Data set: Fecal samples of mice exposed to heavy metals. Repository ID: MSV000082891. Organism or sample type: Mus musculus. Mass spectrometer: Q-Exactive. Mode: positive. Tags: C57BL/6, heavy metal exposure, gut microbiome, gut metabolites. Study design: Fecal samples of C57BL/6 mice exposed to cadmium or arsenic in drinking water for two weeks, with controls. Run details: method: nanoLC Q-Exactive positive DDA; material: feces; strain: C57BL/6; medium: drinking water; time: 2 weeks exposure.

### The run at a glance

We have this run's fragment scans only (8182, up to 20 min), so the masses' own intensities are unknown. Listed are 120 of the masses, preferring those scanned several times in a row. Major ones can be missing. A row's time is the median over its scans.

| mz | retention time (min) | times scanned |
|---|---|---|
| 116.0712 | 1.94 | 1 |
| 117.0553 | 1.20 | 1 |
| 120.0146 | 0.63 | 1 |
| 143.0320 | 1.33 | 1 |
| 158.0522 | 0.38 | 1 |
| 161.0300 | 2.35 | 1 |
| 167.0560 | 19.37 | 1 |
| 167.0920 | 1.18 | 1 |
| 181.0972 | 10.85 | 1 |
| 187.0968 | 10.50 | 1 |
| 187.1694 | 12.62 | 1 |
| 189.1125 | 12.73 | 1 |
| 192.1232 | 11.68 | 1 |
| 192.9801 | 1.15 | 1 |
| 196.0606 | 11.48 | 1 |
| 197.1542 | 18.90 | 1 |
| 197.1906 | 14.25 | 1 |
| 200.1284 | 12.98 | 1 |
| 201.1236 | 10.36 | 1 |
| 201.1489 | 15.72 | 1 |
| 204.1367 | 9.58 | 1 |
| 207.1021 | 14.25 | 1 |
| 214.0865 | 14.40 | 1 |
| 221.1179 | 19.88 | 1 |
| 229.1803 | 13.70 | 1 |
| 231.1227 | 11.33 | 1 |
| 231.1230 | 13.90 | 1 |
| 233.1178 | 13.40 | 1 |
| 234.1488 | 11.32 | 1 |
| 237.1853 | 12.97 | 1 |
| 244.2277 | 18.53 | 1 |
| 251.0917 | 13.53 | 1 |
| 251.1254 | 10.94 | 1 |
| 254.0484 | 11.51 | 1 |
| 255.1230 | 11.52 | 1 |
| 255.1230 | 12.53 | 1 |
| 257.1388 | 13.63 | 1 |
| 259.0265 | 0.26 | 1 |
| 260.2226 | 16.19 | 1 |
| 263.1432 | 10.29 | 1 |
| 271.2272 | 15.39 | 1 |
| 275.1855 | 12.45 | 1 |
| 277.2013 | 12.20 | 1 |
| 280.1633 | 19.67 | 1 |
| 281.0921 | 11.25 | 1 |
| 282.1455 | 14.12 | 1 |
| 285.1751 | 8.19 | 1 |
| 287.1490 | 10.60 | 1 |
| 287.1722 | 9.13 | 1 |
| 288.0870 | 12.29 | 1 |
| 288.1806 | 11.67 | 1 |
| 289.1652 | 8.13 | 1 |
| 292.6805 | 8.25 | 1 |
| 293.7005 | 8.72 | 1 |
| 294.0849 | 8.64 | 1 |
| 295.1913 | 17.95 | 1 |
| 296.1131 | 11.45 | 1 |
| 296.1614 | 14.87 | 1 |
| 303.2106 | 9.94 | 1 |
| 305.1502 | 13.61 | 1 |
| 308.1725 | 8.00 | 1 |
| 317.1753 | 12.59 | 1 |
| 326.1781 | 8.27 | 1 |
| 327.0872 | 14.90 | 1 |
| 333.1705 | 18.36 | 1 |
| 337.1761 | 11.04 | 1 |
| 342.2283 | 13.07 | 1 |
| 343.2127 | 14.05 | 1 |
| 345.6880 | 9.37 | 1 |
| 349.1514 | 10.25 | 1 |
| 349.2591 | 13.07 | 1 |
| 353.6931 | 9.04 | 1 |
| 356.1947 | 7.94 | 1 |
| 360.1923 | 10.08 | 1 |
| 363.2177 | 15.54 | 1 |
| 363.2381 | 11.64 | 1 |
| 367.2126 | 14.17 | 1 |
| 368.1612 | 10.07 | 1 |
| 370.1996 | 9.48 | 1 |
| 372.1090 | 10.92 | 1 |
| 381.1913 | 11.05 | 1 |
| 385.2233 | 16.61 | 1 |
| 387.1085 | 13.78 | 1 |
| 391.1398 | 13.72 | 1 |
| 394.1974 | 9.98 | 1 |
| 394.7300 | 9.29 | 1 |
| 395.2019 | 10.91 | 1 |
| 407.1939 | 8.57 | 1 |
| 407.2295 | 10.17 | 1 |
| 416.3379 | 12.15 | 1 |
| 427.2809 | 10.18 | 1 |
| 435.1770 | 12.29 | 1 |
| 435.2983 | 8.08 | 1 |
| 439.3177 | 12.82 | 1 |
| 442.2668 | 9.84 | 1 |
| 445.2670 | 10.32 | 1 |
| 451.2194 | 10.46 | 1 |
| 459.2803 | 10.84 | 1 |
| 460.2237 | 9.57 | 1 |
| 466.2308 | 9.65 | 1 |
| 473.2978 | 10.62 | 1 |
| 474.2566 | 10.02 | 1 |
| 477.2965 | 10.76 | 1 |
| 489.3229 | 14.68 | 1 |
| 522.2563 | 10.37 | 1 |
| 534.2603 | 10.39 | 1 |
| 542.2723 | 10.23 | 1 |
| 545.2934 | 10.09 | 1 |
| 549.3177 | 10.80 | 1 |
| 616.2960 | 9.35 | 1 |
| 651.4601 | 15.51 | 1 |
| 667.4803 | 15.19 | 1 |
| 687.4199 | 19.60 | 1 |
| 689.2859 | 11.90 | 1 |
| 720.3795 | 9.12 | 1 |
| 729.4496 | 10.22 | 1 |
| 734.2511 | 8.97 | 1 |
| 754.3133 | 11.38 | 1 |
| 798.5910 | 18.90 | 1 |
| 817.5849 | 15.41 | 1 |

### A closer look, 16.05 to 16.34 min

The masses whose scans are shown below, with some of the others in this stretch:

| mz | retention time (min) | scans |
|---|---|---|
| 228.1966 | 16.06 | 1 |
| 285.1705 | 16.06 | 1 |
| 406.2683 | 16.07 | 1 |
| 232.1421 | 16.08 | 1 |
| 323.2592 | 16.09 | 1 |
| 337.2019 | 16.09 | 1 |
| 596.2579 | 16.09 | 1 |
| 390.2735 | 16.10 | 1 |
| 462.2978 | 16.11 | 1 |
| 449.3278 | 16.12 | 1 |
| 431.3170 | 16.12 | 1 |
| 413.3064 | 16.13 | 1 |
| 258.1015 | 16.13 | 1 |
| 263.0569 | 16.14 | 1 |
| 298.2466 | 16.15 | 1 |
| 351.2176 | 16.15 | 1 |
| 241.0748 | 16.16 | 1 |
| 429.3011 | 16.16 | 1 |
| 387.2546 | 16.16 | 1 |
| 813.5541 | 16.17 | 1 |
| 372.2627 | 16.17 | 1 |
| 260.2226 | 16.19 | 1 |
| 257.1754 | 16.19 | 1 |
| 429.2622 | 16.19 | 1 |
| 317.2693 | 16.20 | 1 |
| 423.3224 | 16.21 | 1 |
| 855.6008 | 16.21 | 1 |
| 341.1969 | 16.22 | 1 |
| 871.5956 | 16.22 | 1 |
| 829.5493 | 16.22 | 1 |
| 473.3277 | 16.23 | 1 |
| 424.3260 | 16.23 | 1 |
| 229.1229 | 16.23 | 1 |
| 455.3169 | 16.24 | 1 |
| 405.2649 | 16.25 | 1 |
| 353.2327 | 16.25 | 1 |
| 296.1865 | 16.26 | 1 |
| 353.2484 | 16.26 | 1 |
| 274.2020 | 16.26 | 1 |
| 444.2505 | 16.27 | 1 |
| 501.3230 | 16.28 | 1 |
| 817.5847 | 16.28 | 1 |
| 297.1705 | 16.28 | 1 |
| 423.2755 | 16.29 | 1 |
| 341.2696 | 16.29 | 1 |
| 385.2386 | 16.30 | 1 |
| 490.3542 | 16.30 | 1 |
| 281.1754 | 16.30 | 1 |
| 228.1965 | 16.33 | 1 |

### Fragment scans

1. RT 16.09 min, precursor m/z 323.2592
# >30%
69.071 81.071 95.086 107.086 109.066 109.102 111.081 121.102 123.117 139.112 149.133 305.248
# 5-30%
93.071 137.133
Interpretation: Peaks explained: 123.117 C9H15+, 111.081 C7H11O+, 95.086 C7H11+. Level 3: related to FA 18:3 methyl ester, with +CH2O (+30.0106 Da). Ion C20H35O3+, neutral C20H34O3. The link is tentative.

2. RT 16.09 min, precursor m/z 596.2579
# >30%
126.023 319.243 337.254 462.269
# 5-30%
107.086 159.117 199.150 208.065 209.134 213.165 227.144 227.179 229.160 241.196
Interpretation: [M+H]+ of C26H45NO10S2; a weak lead is 3-Sulfocholyltaurine, CC(CCC(=O)NCCS(=O)(=O)O)C1CCC2C3C(O)CC4CC(OS(=O)(=O)O)CCC4(C)C3CC(O)C12C or something close to it. Confidence 0.52. Class: Steroids and steroid derivatives.
Structure candidates for C26H45NO10S2 [M+H]+, most likely first: 3-Sulfocholyltaurine, CC(CCC(=O)NCCS(=O)(=O)O)C1CCC2C3C(O)CC4CC(OS(=O)(=O)O)CCC4(C)C3CC(O)C12C, p=0.40; CC(CCC(=O)NCCS(=O)(=O)O)C1CCC2C3C(OS(=O)(=O)O)CC4CC(O)CCC4(C)C3CC(O)C12C, p=0.13; CC(CCC(=O)NCCS(=O)(=O)O)C1CCC2C3C(OS(=O)(=O)O)C(O)C4CC(O)CCC4(C)C3CCC12C, p=0.06; not listed, p=0.41

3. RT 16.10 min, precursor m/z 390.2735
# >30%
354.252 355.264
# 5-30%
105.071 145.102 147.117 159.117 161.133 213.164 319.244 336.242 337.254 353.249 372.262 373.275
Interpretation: Ion formula C24H37O4+; adduct and structure open. The selected precursor is its M+1 isotope peak.

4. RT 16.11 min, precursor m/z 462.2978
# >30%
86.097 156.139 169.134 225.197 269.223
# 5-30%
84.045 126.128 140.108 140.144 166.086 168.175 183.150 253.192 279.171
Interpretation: Fragment formulas: 269.223 C15H29N2O2+, 225.197 C13H25N2O+, 169.134 C9H17N2O+, 168.175 C11H22N+, 156.139 C9H18NO+, 86.097 C5H12N+. Likely formula C25H39N3O5 ([M+H]+, ion C25H40N3O5+). Confidence 0.76.

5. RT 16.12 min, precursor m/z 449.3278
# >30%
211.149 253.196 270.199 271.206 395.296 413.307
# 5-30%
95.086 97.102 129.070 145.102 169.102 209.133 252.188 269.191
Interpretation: Fragments: 413.307 C27H41O3+, 395.296 C27H39O2+, 271.206 C19H27O+, 211.149 C16H19+, 209.133 C16H17+, 129.070 C10H9+. Ion formula C27H45O5+; adduct and structure open. Confidence 1.00. Class: Steroids and steroid derivatives.
Structure candidates, most likely first: CC(CCCC(C)C1C(O)CC2C3C(O)CC4CC(O)CCC4(C)C3CC(O)C21C)C(=O)O as [M+H-H2O]+, p=0.15; 7beta,12alpha-Dihydroxy-3-oxo-5beta-cholestan-26-oic acid, CC(CCCC(C)C1CCC2C3C(O)CC4CC(=O)CCC4(C)C3CC(O)C12C)C(=O)O as [M+H]+, p=0.07; not listed, p=0.78

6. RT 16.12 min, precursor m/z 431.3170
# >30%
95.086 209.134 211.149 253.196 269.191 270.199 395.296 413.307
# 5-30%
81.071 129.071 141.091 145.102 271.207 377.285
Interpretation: Fragment formulas: 395.296 C27H39O2+, 253.196 C19H25+, 211.149 C16H19+, 95.086 C7H11+. Ion formula C27H43O4+; adduct and structure open. Confidence 1.00. Class: Steroids and steroid derivatives.

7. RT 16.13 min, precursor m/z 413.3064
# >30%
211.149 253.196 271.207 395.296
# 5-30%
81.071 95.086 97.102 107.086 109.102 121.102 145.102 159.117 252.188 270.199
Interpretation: Assigned ions: 395.296 C27H39O2+, 253.196 C19H25+, 211.149 C16H19+. Ion formula C27H41O3+; adduct and structure open. Confidence 1.00. Class: Steroids and steroid derivatives. May be an in-source fragment.

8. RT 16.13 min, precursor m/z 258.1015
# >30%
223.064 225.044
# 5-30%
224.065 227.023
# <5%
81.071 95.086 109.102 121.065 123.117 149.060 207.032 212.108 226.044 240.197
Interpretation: Likely siloxane background ion. Confidence 0.95.

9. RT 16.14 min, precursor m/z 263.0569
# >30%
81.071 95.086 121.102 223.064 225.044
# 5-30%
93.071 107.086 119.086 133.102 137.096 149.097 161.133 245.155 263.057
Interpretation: By mass alone: 119.086 C9H11+, 107.086 C8H11+, 93.071 C7H9+, 81.071 C6H9+.

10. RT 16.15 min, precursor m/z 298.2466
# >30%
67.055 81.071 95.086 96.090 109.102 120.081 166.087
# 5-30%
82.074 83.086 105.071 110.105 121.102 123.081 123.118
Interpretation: By mass alone: 95.086 C7H11+, 83.086 C6H11+, 81.071 C6H9+, 67.055 C5H7+.

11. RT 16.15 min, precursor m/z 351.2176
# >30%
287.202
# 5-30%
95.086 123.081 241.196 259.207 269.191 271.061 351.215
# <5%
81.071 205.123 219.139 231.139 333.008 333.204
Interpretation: Fragments: 287.202 C19H27O2+, 241.196 C18H25+. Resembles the [M+H]+ spectrum of Gibberellin A12 (C=C1CC23CC1CCC2C1(C)CCCC(C)(C(=O)O)C1C3C(=O)O, m/z 333.2060); the precursor differs by +H2O. Ion formula C20H31O5+. The link is tentative.

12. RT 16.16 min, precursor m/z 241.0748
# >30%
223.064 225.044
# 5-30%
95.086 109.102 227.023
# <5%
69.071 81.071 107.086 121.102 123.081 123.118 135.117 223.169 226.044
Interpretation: Likely siloxane background ion. Confidence 0.95.

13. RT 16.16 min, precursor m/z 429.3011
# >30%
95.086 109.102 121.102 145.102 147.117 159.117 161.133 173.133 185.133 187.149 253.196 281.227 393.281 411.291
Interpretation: Peaks explained: 411.291 C27H39O3+, 161.133 C12H17+, 159.117 C12H15+, 95.086 C7H11+. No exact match. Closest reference: Muricholic acid, CC(CCC(=O)O)C1CCC2C3C(O)C(O)C4CC(O)CCC4(C)C3CCC12C ([M+H-2H2O]+ 373.2737), shifted by +56.0262 (+C3H4O). That gives C27H41O4+. The link is tentative.

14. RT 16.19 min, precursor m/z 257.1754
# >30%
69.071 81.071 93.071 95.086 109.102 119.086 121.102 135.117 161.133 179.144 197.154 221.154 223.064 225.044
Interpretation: Peaks explained: 161.133 C12H17+, 121.102 C9H13+, 95.086 C7H11+. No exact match. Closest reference: Acaranoic acid, CCCCCCCCCCC1CC(C(=O)O)C(C)C(=O)O1 ([M+H]+ 299.2217), shifted by -42.0470 (-C3H6). Ion C14H25O4+, neutral C14H24O4. The formula is firmer than the structure.

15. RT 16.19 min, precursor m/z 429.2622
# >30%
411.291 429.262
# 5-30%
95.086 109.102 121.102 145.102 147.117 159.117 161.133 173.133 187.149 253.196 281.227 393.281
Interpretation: Likely formula C24H38O5 ([M+Na]+, ion C24H38NaO5+). Another ion of the same compound would help confirm this. Confidence 0.82.

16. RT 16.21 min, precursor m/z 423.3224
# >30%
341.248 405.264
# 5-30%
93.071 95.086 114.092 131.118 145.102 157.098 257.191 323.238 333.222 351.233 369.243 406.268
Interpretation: By mass alone: 145.102 C11H13+, 114.092 C6H12NO+, 95.086 C7H11+, 93.071 C7H9+.

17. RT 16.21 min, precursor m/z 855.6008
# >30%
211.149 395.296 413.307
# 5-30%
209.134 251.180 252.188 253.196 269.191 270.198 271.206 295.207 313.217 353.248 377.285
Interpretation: Not annotated.

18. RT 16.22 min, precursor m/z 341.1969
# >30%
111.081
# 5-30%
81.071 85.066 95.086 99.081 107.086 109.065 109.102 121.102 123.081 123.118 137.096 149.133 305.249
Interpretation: Fragment formulas: 111.081 C7H11O+, 109.102 C8H13+, 109.065 C7H9O+, 85.066 C5H9O+. Likely formula C18H28O6 ([M+H]+, ion C18H29O6+). Confidence 0.74.

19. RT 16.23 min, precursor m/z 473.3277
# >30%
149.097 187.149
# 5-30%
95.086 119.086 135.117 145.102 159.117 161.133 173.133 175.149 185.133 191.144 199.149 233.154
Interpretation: Assigned product ions: 187.149 C14H19+, 149.097 C10H13O+. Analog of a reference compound (C=C(C)C1CCC2(C(=O)O)CCC3(C)C(CCC4C5(C)CCC(=O)C(C)(C)C5C(O)CC43C)C12); mass difference +1.9793, +O -CH2. So [M+H]+ of C29H44O5. The formula is firmer than the structure.

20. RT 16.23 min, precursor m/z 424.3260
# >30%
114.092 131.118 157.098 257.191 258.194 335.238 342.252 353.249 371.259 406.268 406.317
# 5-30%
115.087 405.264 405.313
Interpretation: Mass differences fit H2O to 406.317. By mass alone: 115.087 C5H11N2O+, 114.092 C6H12NO+.

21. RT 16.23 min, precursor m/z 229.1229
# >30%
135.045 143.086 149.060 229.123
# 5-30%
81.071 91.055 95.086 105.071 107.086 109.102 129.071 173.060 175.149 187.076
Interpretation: Peaks explained: 149.060 C9H9O2+, 143.086 C11H11+, 135.045 C8H7O2+, 95.086 C7H11+. Ion formula C15H17O2+; adduct and structure open. Confidence 0.99.

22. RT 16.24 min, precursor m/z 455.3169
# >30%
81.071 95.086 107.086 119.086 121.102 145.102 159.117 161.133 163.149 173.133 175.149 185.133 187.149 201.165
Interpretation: Assigned product ions: 187.149 C14H19+, 175.149 C13H19+, 163.149 C12H19+, 161.133 C12H17+, 159.117 C12H15+, 95.086 C7H11+. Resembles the [M+H-H2O]+ spectrum of Asiatic Acid (CC1CCC2(C(=O)O)CCC3(C)C(=CCC4C5(C)CC(O)C(O)C(C)(CO)C5CCC43C)C2C1C, m/z 471.3469); the precursor differs by -CH4. Ion formula C29H43O4+. The scaffold is a hypothesis.

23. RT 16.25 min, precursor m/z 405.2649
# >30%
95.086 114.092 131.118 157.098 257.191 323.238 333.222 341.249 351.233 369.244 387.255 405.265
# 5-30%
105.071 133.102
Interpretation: Assigned product ions: 387.255 C24H35O4+, 369.244 C24H33O3+, 351.233 C24H31O2+, 341.249 C23H33O2+. Likely formula C24H36O5 ([M+H]+, ion C24H37O5+). Confidence 0.80. Class: Steroids and steroid derivatives.
Structure candidates for C24H36O5 [M+H]+, most likely first: 12alpha-hydroxy-3,7-diketocholanic acid, CC(CCC(=O)O)C1CCC2C3C(=O)CC4CC(=O)CCC4(C)C3CC(O)C12C, p=0.15; 3alpha,12alpha-Dihydroxy-6-oxo-5beta-chol-7-en-24-oic Acid, CC(CCC(=O)O)C1CCC2C3=CC(=O)C4CC(O)CCC4(C)C3CC(O)C21C, p=0.09; 6,7-diketolithocholic acid, CC(CCC(=O)O)C1CCC2C3C(=O)C(=O)C4CC(O)CCC4(C)C3CCC12C, p=0.04; 3alpha-Hydroxy-1,7-dioxo-5beta-cholan-24-oic Acid, CC(CCC(=O)O)C1CCC2C3C(=O)CC4CC(O)CC(=O)C4(C)C3CCC12C, p=0.04; 2beta,3beta-Dihydroxy-6-oxo-5alpha-chol-7-en-24-oic acid, CC(CCC(=O)O)C1CCC2C3=CC(=O)C4CC(O)C(O)CC4(C)C3CCC21C, p=0.03; not listed, p=0.65

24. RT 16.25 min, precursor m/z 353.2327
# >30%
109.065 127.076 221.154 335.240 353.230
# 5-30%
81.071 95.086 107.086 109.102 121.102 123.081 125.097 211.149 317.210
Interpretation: By mass alone: 127.076 C7H11O2+, 123.081 C8H11O+, 109.065 C7H9O+, 95.086 C7H11+, 81.071 C6H9+.

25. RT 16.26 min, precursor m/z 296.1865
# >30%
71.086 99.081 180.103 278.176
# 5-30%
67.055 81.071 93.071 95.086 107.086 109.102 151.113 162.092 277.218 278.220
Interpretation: Peaks explained: 278.176 C16H24NO3+, 180.103 C10H14NO2+, 99.081 C6H11O+. Likely formula C16H25NO4 ([M+H]+, ion C16H26NO4+). Confidence 0.96.

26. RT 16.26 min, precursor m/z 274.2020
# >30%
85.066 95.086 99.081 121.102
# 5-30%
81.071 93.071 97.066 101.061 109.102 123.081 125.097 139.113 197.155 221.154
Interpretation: Fragments: 121.102 C9H13+, 99.081 C6H11O+. Likely formula C14H24O4 ([M+NH4]+, ion C14H28NO4+). Confidence 0.83.

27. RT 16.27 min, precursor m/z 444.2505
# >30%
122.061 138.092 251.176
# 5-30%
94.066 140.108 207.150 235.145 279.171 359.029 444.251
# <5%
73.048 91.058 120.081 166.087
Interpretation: Candidate ion formulas, none certain: C24H34N3O5+, score 0.49. By mass alone: 140.108 C8H14NO+, 122.061 C7H8NO+, 94.066 C6H8N+.

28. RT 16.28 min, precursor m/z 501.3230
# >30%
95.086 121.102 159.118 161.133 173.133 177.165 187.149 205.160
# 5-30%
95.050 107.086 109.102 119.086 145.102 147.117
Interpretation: Assigned ions: 177.165 C13H21+, 159.118 C12H15+, 95.086 C7H11+. Ion formula C30H45O6+; adduct and structure open. Confidence 1.00. Class: Prenol lipids.

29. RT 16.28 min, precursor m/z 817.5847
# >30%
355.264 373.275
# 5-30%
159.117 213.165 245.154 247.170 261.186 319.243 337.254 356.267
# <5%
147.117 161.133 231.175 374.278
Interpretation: Peaks explained: 373.275 C24H37O3+, 355.264 C24H35O2+, 337.254 C24H33O+, 247.170 C16H23O2+. Ion formula C48H81O10+; adduct and structure open. Confidence 1.00. Class: Steroids and steroid derivatives.

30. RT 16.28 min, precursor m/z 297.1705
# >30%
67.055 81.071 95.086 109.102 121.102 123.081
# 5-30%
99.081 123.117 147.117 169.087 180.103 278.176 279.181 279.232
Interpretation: Likely formula C16H24O5 ([M+H]+, ion C16H25O5+). This scan alone may not settle the call. Confidence 0.91.

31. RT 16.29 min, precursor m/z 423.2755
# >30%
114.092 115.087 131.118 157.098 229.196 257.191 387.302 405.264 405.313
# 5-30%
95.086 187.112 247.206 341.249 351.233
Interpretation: Best ion formula, uncertain: C24H39O6+. Another ion of the same compound would help confirm this. Some main peaks are unassigned, so the spectrum may be mixed.

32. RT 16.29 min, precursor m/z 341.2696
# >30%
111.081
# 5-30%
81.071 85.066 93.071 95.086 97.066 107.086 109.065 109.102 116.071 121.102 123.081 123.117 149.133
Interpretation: Assigned product ions: 123.081 C8H11O+, 111.081 C7H11O+, 109.102 C8H13+, 109.065 C7H9O+, 95.086 C7H11+, 85.066 C5H9O+. Likely formula C20H36O4 ([M+H]+, ion C20H37O4+). Confidence 0.79.

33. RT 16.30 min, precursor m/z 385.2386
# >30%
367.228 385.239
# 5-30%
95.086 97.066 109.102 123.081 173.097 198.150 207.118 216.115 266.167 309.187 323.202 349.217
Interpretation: Assigned product ions: 367.228 C24H31O3+, 349.217 C24H29O2+, 323.202 C22H27O2+, 173.097 C12H13O+, 123.081 C8H11O+, 95.086 C7H11+. Ion formula C24H33O4+; adduct and structure open. Confidence 0.97.

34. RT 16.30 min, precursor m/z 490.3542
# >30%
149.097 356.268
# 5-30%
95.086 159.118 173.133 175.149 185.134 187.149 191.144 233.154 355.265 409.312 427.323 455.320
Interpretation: Assigned product ions: 427.323 C28H43O3+, 187.149 C14H19+, 149.097 C10H13O+. Likely formula C29H44O5 ([M+NH4]+, ion C29H48NO5+). Confidence 0.92.

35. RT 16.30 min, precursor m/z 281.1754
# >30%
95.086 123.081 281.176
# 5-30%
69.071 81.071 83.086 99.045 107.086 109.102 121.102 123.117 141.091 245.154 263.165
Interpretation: Ion formula C16H25O4+; adduct and structure open. Confidence 1.00.

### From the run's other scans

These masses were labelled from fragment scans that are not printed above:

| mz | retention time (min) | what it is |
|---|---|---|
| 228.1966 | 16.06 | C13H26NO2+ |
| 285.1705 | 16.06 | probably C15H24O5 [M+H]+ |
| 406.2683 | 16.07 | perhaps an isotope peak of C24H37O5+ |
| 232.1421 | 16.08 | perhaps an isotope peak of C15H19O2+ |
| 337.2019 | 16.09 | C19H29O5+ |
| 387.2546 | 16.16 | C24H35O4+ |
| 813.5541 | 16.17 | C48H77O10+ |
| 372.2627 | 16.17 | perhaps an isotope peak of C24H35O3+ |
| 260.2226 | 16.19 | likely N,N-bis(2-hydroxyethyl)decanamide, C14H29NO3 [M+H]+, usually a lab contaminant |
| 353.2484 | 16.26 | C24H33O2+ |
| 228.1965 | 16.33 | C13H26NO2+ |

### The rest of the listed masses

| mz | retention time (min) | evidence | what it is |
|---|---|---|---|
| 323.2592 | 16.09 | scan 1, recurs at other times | C20H35O3+ (perhaps background, or a peak's tail) |
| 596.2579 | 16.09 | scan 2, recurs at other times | tentatively 3-Sulfocholyltaurine or an isomer, C26H45NO10S2 [M+H]+ (perhaps background, or a peak's tail) |
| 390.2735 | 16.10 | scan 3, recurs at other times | perhaps an isotope peak of C24H37O4+ (perhaps background, or a peak's tail) |
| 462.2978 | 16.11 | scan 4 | probably C25H39N3O5 [M+H]+ |
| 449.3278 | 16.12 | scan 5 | C27H45O5+ |
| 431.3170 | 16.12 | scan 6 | C27H43O4+ |
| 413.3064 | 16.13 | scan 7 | C27H41O3+ |
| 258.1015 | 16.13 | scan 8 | probably a siloxane background ion |
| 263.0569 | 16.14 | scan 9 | not assigned |
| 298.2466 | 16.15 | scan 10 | not assigned |
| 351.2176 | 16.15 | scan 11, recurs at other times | C20H31O5+ (perhaps background, or a peak's tail) |
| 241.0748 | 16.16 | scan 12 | probably a siloxane background ion |
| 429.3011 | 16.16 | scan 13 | C27H41O4+ |
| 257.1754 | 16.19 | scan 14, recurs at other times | probably C14H24O4 [M+H]+ (perhaps background, or a peak's tail) |
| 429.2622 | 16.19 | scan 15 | probably C24H38O5 [M+Na]+ |
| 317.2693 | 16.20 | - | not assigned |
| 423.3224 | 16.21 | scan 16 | not assigned |
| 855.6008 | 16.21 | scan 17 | not assigned |
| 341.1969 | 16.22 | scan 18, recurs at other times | probably C18H28O6 [M+H]+ (perhaps background, or a peak's tail) |
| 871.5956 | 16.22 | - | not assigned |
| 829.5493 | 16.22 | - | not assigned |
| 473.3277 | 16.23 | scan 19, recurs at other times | probably C29H44O5 [M+H]+ (perhaps background, or a peak's tail) |
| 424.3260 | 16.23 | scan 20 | not assigned |
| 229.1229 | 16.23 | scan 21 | C15H17O2+ |
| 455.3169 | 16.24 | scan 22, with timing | probably [M+H-H2O]+ of the molecule that gives 490.3542 (C29H44O5) |
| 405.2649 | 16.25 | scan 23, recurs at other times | probably C24H36O5 [M+H]+ (perhaps background, or a peak's tail) |
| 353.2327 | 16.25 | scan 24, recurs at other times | not assigned (perhaps background, or a peak's tail) |
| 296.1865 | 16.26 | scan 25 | probably C16H25NO4 [M+H]+ |
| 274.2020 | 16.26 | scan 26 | probably C14H24O4 [M+NH4]+ |
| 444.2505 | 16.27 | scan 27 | not assigned |
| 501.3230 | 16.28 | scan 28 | C30H45O6+ |
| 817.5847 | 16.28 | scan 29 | C48H81O10+ |
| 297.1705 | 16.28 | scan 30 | probably C16H24O5 [M+H]+ |
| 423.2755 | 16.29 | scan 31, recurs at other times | tentatively C24H39O6+ (the spectrum may be mixed) (perhaps background, or a peak's tail) |
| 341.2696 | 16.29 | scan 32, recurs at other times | probably C20H36O4 [M+H]+ (perhaps background, or a peak's tail) |
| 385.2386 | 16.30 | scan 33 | C24H33O4+ |
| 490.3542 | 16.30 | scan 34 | probably C29H44O5 [M+NH4]+ |
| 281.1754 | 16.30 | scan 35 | C16H25O4+ |

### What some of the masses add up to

- At 16.30 min, 2 masses probably come from one molecule, C29H44O5: 490.3542 [M+NH4]+ and 455.3169 [M+H-H2O]+.